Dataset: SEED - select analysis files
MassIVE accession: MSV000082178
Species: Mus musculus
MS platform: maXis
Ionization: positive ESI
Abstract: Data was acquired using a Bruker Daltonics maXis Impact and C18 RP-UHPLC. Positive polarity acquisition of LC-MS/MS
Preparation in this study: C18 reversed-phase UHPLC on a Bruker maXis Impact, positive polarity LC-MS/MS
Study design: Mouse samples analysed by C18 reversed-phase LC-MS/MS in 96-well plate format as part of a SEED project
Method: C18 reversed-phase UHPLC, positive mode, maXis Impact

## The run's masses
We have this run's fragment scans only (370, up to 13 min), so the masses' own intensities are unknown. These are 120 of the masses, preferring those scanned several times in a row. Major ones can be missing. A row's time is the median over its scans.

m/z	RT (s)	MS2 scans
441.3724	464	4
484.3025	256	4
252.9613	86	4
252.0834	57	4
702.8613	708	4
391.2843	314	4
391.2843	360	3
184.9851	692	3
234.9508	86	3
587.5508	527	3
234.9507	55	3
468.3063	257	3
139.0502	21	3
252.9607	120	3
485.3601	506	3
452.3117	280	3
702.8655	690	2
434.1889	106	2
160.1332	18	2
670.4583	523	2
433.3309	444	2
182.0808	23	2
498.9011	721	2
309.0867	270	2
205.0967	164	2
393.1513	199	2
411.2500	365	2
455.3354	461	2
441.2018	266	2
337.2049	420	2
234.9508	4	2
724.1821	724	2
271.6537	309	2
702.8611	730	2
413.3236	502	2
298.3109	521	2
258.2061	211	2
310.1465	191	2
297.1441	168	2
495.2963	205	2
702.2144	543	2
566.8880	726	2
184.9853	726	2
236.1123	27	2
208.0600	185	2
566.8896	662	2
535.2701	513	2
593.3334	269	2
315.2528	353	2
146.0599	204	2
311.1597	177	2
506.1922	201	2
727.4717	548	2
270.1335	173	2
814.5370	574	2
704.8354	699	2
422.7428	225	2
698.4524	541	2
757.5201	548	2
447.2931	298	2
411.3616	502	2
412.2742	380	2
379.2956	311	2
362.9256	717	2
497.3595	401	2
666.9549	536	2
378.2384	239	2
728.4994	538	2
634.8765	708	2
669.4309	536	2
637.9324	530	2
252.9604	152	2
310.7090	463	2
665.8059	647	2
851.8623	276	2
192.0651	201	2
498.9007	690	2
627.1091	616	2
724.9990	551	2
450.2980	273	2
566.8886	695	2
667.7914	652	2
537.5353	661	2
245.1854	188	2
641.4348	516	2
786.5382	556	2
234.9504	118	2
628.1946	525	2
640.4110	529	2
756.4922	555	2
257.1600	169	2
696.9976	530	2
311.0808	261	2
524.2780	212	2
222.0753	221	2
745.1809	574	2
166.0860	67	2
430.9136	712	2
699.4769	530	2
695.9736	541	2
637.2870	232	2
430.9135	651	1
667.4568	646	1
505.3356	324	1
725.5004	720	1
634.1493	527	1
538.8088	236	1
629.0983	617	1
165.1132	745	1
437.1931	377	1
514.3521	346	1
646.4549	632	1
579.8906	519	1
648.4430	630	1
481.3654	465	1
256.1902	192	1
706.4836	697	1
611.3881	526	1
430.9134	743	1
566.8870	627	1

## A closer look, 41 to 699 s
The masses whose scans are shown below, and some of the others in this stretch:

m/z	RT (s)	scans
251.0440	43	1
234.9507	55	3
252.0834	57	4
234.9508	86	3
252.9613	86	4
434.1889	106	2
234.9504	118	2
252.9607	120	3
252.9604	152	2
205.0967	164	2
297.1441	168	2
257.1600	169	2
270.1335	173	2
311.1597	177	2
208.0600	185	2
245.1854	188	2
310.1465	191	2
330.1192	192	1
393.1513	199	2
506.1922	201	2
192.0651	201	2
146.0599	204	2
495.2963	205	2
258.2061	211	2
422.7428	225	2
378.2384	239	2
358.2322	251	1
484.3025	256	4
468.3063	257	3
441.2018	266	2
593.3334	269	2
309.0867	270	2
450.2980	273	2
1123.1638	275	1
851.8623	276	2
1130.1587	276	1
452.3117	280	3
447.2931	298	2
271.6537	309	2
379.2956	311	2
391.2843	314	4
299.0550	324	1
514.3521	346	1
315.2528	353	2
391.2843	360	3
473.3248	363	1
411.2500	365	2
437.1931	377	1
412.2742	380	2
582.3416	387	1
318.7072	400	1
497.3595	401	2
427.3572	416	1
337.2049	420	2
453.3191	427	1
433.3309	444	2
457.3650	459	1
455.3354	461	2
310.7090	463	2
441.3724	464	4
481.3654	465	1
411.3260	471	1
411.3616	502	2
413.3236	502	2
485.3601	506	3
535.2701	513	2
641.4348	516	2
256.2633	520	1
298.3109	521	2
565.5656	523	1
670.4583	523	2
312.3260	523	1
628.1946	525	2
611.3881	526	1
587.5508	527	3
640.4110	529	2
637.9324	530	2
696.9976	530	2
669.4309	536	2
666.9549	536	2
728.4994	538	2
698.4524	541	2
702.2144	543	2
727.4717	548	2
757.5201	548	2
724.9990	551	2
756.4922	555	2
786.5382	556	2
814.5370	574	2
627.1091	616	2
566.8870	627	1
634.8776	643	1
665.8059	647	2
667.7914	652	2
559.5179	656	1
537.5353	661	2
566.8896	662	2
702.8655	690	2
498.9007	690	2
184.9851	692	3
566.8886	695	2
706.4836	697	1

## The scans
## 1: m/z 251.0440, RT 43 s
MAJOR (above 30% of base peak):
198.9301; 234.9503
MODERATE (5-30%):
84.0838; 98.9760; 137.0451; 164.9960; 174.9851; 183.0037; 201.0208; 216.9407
Reads as inorganic or metal-containing ion. Estimated probability 0.80.

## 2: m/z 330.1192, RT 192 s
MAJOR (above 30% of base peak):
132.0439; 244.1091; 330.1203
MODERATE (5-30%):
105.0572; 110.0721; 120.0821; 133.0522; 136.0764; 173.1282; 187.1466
Small ions: 136.0764 C8H10NO+. Possible markers: 136.0764 (tyrosine immonium). No formula scored well. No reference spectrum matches.

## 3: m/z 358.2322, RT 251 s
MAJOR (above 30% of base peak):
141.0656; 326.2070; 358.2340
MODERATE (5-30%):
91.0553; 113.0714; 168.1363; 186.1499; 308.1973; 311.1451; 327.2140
Neutral losses: CH4O to 326.2070. Small ions: 141.0656 C6H9N2O2+, 113.0714 C5H9N2O+, 91.0553 C7H7+. Ranked ion formulas (unconfirmed): C17H32N3O5+ 0.12. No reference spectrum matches.

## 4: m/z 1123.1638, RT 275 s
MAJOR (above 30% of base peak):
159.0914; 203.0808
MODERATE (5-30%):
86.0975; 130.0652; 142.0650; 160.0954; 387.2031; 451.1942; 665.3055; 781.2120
Small ions: 159.0914 C10H11N2+, 142.0650 C10H8N+, 130.0652 C9H8N+. Possible markers: 159.0914 (tryptophan immonium). No formula scored well. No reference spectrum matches.

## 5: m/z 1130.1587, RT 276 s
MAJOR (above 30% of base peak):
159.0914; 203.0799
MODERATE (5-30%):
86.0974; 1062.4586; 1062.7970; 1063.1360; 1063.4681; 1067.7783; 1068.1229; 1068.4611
Small ions: 159.0914 C10H11N2+, 86.0974 C5H12N+. Possible markers: 159.0914 (tryptophan immonium). No formula scored well. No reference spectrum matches.

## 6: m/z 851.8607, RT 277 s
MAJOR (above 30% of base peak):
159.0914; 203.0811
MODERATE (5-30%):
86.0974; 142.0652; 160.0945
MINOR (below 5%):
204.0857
Small ions: 159.0914 C10H11N2+, 142.0652 C10H8N+, 86.0974 C5H12N+. Possible markers: 159.0914 (tryptophan immonium). No formula scored well. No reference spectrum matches.

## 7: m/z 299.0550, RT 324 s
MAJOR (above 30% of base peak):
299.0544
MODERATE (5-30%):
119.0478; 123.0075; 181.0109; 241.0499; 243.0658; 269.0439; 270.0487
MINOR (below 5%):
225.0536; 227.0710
Tentatively Irilone, O=c1c(-c2ccc(O)cc2)coc2cc3c(c(O)c12)OCO3 (C16H10O6, [M+H]+). Estimated probability 0.65.
Peak assignments: 225.0536 C14H9O3+ | 227.0710 C14H11O3+ | 241.0499 C14H9O4+ | 243.0658 C14H11O4+ | 269.0439 C15H9O5+ | 299.0544 precursor
Ranked candidates for C16H10O6 [M+H]+: Irilone, O=c1c(-c2ccc(O)cc2)coc2cc3c(c(O)c12)OCO3 (0.65) | 8,9-dihydroxy-7-phenyl-[1,3]dioxolo[4,5-g]chromen-6-one, O=c1oc2cc3c(c(O)c2c(O)c1-c1ccccc1)OCO3 (0.03) | not listed (0.32)

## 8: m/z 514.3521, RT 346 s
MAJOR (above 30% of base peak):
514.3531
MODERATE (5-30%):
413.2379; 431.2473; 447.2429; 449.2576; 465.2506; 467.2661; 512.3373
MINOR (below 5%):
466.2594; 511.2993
Ion formula probably C31H48NO5+. This ion alone may not settle the call.

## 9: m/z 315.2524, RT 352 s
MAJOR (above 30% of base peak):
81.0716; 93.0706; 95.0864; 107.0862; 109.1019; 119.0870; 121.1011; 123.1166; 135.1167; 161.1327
Ion C18H35O4+, likely [M+H]+ of C18H34O4; structure open. Estimated probability 0.89.
Peak assignments: 93.0706 C7H9+ | 95.0864 C7H11+ | 107.0862 C8H11+ | 109.1019 C8H13+ | 121.1011 C9H13+ | 123.1166 C9H15+ | 135.1167 C10H15+ | 161.1327 C12H17+
Ranked candidates for C18H34O4 [M+H]+: 18-hydroxy-(9,10)-epoxy-octadecanoate, O=C(O)CCCCCCCC1OC1CCCCCCCCO (0.11) | not listed (0.89)

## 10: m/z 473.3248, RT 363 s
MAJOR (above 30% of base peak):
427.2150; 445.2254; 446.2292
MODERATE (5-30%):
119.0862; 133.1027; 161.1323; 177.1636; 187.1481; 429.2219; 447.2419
The ion is C29H45O5+. A better scan would help confirm this. Much of the strong signal is not assigned to this ion.

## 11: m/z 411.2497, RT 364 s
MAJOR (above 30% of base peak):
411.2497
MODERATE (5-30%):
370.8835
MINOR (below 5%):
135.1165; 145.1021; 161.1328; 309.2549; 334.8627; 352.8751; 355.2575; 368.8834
Ion formula probably C24H36NaO4+.

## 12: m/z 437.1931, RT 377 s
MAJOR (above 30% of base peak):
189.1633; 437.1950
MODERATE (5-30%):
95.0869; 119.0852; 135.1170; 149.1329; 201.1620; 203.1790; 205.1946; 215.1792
Ion formula probably C24H30NaO6+. A better scan would help confirm this. Estimated probability 0.78.
Peak assignments: 119.0852 C9H11+ | 135.1170 C10H15+ | 149.1329 C11H17+ | 189.1633 C14H21+ | 203.1790 C15H23+ | 205.1946 C15H25+ | 215.1792 C16H23+ | 437.1950 precursor

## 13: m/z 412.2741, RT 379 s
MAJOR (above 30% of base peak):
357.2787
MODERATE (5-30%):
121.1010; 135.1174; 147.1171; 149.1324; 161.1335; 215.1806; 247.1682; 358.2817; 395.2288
Small ions: 161.1335 C12H17+, 149.1324 C11H17+, 147.1171 C11H15+, 135.1174 C10H15+, 121.1010 C9H13+. No formula scored well. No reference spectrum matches.

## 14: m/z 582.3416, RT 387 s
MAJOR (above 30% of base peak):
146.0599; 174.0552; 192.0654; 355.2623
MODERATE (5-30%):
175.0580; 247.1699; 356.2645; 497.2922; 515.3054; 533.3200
Ion C34H48NO7+, likely [M+H]+ of C34H47NO7; structure open. A better scan would help confirm this. Estimated probability 0.87.
Peak assignments: 146.0599 C9H8NO+ | 174.0552 C10H8NO2+ | 192.0654 C10H10NO3+ | 247.1699 C16H23O2+ | 355.2623 C24H35O2+
Ranked candidates for C34H47NO7 [M+H]+: CC(CCC(=O)O)C1CCC2C3C(O)CC4CC(OC(=O)CC5C(=O)Nc6ccccc65)CCC4(C)C3CC(O)C12C (in silico) (0.18) | not listed (0.82)

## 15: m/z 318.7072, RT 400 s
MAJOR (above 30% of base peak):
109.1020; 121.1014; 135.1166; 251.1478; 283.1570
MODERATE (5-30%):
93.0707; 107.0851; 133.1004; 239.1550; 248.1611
Small ions: 109.1020 C8H13+, 107.0851 C8H11+, 93.0707 C7H9+. No formula scored well. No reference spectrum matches.

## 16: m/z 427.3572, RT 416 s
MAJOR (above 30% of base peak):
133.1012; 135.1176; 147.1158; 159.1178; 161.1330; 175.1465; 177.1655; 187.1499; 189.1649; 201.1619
The ion is C29H47O2+.

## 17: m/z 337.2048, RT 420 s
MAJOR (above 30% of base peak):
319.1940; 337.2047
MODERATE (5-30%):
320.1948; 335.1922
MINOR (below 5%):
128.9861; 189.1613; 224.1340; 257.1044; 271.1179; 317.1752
Ion C19H30ClN2O+, likely [M+H]+ of C19H29ClN2O; structure open. A better scan would help confirm this. Estimated probability 0.71.
Peak assignments: 128.9861 C4H2ClN2O+ | 319.1940 C19H28ClN2+ | 337.2047 precursor
Ranked candidates for C19H29ClN2O [M+H]+: CN1CCN(CC(c2cccc(Cl)c2)C2(O)CCCCC2)CC1 (0.33) | not listed (0.67)

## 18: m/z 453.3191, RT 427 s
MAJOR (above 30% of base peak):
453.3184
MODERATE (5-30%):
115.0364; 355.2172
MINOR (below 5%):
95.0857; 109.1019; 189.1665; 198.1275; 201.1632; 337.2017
Ion C24H46NaO6+, likely [M+Na]+ of C24H46O6; structure open. Estimated probability 0.89.
Peak assignments: 95.0857 C7H11+ | 109.1019 C8H13+ | 115.0364 C3H8NaO3+ | 201.1632 C15H21+ | 453.3184 precursor

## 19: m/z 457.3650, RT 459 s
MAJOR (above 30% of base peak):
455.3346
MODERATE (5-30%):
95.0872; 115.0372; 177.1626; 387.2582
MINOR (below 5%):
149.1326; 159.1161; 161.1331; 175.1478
Ion formula probably C30H49O3+. This spectrum alone may not be enough to confirm it. Much of the strong signal is not assigned to this ion.

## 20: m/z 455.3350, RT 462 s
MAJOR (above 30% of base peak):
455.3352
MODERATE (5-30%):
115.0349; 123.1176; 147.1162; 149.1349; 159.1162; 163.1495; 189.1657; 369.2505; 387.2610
Ion formula probably C24H48NaO6+. A better scan would help confirm this.

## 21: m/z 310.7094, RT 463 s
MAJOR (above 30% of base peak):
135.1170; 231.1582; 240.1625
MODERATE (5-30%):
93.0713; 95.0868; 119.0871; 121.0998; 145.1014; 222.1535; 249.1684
No formula scored well. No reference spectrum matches.

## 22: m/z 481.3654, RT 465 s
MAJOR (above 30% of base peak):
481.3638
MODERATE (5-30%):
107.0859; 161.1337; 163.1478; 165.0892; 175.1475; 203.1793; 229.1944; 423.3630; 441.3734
Ion C30H50NaO3+, likely [M+Na]+ of C30H50O3; structure open. Estimated probability 0.83.
Peak assignments: 107.0859 C8H11+ | 163.1478 C12H19+ | 165.0892 C8H14NaO2+ | 175.1475 C13H19+ | 203.1793 C15H23+ | 229.1944 C17H25+ | 423.3630 C30H47O+ | 441.3734 C30H49O2+ | 481.3638 precursor

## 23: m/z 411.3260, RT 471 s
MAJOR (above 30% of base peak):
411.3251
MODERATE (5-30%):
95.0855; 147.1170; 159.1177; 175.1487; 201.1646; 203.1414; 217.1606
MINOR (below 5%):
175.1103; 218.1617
Ion formula probably C28H43O2+.

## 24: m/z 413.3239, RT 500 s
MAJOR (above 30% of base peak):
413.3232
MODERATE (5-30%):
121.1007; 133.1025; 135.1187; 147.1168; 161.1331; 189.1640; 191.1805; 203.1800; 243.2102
Small ions: 161.1331 C12H17+, 147.1168 C11H15+, 121.1007 C9H13+. No formula scored well. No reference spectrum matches.

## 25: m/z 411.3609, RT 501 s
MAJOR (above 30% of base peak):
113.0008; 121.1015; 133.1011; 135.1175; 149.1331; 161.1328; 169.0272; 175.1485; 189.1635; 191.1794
Ion C29H47O+, likely [M+H]+ of C29H46O; structure open. Estimated probability 0.82.
Peak assignments: 121.1015 C9H13+ | 133.1011 C10H13+ | 135.1175 C10H15+ | 149.1331 C11H17+ | 161.1328 C12H17+ | 175.1485 C13H19+ | 189.1635 C14H21+ | 191.1794 C14H23+
Ranked candidates for C29H46O [M+H]+: CC1(C)CCC2CCC3(C)C(=CCC4C5(C)CCC(=O)C(C)(C)C5CCC43C)C2C1 (0.29) | CC1CCC2(C)CCC3(C)C(=CCC4C5(C)CCC(=O)C(C)C5CCC43C)C2C1C (0.03) | not listed (0.68)

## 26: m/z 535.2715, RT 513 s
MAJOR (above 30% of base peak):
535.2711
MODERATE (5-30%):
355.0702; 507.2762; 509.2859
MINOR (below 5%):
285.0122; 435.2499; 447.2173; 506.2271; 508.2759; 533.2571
Reads as siloxane background ion. A better scan would help confirm this. Estimated probability 0.79.

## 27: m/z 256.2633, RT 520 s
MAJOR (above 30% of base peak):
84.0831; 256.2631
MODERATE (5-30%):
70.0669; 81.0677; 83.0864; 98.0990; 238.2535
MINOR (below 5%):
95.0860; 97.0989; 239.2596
Ion formula probably C16H34NO+. A better scan would help confirm this.

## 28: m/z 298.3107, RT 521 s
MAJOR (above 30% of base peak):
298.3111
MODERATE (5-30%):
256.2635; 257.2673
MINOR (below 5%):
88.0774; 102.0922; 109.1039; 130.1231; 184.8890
Ion C19H40NO+, likely [M+H]+ of C19H39NO; structure open. Estimated probability 0.96.
Peak assignments: 102.0922 C5H12NO+ | 130.1231 C7H16NO+ | 256.2635 C16H34NO+ | 298.3111 precursor
Ranked candidates for C19H39NO [M+H]+: Hexadecanoic acid propylamide, CCCCCCCCCCCCCCCC(=O)NCCC (0.15) | Palmitoylisopropylamide, CCCCCCCCCCCCCCCC(=O)NC(C)C (0.09) | not listed (0.76)

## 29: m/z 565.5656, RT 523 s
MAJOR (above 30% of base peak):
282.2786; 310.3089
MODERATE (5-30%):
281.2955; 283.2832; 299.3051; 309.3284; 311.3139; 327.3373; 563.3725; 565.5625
[M+H]+ of C36H72N2O2; probably N-[2-(hexadecanoylamino)ethyl]octadecanamide, CCCCCCCCCCCCCCCCCC(=O)NCCNC(=O)CCCCCCCCCCCCCCC or a near isomer. Estimated probability 0.73.
Peak assignments: 281.2955 C18H37N2+ | 282.2786 C18H36NO+ | 299.3051 C18H39N2O+ | 309.3284 C20H41N2+ | 310.3089 C20H40NO+ | 327.3373 C20H43N2O+ | 565.5625 precursor

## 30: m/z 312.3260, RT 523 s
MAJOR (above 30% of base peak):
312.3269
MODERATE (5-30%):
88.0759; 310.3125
Ion C20H42NO+, likely [M+H]+ of C20H41NO; structure open. Estimated probability 0.82.
Peak assignments: 88.0759 C4H10NO+ | 312.3269 precursor
Ranked candidates for C20H41NO [M+H]+: 4-hexadecylmorpholine, CCCCCCCCCCCCCCCCN1CCOCC1 (0.34) | not listed (0.66)

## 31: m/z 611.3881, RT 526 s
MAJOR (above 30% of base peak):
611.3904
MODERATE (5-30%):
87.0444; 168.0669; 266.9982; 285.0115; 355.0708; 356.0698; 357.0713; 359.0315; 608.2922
Reads as siloxane background ion. Estimated probability 0.95.

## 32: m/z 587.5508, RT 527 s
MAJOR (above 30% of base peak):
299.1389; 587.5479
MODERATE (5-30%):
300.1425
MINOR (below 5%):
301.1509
Comes out with scan 29, and together they fit one molecule, C36H72N2O2, as [M+H]+ there and [M+Na]+ here. The ion is then C36H72N2NaO2+.

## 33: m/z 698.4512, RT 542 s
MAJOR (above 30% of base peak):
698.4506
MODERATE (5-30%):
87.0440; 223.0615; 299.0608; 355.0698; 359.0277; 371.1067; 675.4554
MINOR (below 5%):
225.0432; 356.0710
Reads as siloxane background ion. Estimated probability 0.95.

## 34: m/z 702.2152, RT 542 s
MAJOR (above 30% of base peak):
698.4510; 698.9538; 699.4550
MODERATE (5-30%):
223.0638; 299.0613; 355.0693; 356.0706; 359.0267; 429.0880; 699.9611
Reads as siloxane background ion. A better scan would help confirm this. Estimated probability 0.83.

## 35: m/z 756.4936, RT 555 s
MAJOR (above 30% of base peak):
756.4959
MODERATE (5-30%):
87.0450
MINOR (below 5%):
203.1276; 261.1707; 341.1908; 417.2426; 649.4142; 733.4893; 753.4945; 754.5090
Small ions: 87.0450 C4H7O2+. No formula scored well. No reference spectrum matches.

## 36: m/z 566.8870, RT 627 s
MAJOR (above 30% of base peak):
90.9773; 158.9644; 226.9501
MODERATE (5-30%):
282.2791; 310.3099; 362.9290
Reads as salt cluster ion. Estimated probability 0.80.

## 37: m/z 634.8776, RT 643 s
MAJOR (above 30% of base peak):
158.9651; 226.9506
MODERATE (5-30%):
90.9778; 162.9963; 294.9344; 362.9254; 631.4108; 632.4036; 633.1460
Reads as salt cluster ion. Estimated probability 0.80.

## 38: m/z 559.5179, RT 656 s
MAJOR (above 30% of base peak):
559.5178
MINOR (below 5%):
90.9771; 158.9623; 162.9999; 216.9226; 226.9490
The ion is C34H68N2NaO2+. This ion alone may not settle the call.

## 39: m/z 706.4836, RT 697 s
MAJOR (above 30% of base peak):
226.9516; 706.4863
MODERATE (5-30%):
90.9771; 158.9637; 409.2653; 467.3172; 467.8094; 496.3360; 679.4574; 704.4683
No formula scored well. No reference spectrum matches.

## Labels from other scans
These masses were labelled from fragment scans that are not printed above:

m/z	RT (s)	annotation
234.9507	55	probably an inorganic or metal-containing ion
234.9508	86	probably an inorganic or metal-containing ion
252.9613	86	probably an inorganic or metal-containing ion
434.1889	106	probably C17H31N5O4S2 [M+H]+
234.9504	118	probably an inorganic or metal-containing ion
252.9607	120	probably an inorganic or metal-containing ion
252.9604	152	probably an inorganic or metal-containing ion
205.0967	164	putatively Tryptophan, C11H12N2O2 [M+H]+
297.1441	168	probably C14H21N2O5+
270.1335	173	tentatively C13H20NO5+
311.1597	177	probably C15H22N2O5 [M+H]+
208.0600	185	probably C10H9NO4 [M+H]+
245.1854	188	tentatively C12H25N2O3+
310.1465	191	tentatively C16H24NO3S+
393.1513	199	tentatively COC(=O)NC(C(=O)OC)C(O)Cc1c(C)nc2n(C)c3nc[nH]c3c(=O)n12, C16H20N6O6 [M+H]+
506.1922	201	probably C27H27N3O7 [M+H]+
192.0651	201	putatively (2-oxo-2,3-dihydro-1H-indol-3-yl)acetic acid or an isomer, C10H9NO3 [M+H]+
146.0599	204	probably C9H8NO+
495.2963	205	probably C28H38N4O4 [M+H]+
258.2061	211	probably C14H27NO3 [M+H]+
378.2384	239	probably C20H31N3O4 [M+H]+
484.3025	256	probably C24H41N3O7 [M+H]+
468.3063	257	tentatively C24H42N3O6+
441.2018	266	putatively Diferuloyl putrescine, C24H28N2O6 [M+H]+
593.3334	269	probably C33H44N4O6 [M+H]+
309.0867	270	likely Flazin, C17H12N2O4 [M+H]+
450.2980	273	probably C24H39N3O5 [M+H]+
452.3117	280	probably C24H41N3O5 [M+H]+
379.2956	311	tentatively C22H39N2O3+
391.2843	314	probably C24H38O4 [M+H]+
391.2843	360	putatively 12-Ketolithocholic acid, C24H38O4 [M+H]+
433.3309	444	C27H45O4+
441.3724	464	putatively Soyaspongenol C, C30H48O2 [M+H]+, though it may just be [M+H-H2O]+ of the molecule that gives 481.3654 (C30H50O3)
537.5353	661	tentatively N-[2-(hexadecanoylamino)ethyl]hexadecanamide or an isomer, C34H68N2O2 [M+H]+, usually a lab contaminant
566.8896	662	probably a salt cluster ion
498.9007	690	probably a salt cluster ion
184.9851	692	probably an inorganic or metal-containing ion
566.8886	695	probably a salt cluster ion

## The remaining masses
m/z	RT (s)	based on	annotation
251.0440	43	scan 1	probably an inorganic or metal-containing ion
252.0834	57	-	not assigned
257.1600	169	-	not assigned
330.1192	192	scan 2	not assigned
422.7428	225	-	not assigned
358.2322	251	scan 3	not assigned
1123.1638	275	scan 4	not assigned
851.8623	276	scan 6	not assigned
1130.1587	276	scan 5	not assigned
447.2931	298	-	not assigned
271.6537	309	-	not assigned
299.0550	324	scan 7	tentatively Irilone, C16H10O6 [M+H]+
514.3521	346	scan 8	tentatively C31H48NO5+
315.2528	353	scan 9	probably C18H34O4 [M+H]+
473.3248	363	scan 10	probably C29H45O5+ (the spectrum may be mixed)
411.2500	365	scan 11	tentatively C24H36NaO4+
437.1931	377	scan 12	tentatively C24H30NaO6+
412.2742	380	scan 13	not assigned
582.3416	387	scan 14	probably C34H47NO7 [M+H]+
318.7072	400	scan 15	not assigned
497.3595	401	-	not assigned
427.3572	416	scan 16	probably C29H47O2+
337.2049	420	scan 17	probably C19H29ClN2O [M+H]+
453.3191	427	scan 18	probably C24H46O6 [M+Na]+
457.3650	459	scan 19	tentatively C30H49O3+ (the spectrum may be mixed)
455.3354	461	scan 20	tentatively C24H48NaO6+
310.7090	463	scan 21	not assigned
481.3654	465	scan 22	probably C30H50O3 [M+Na]+
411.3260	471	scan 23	tentatively C28H43O2+
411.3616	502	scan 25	probably C29H46O [M+H]+
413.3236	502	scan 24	not assigned
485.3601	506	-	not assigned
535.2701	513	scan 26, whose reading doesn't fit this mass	not assigned
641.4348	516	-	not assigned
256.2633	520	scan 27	tentatively C16H34NO+
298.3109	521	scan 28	probably C19H39NO [M+H]+
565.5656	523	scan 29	likely N-[2-(hexadecanoylamino)ethyl]octadecanamide or an isomer, C36H72N2O2 [M+H]+, usually a lab contaminant
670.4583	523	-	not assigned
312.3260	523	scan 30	probably C20H41NO [M+H]+
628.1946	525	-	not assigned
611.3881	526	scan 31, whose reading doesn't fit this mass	not assigned
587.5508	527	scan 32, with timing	probably [M+Na]+ of the molecule that gives 565.5656 (likely N-[2-(hexadecanoylamino)ethyl]octadecanamide or an isomer), usually a lab contaminant
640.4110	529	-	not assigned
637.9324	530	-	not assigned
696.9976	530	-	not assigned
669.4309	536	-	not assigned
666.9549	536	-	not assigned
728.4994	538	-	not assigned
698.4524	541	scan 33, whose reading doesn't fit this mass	not assigned
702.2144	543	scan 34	probably a siloxane background ion
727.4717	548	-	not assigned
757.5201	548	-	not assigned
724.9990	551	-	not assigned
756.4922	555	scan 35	not assigned
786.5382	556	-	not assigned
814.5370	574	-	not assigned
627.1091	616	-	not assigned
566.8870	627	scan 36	probably a salt cluster ion
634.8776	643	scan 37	probably a salt cluster ion
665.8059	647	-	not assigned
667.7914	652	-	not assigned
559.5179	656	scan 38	probably C34H68N2NaO2+
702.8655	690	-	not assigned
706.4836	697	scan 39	not assigned

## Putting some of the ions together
- At 523 s, 2 masses probably come from one molecule, likely N-[2-(hexadecanoylamino)ethyl]octadecanamide or an isomer (C36H72N2O2), usually a lab contaminant: 565.5656 [M+H]+ and 587.5508 [M+Na]+.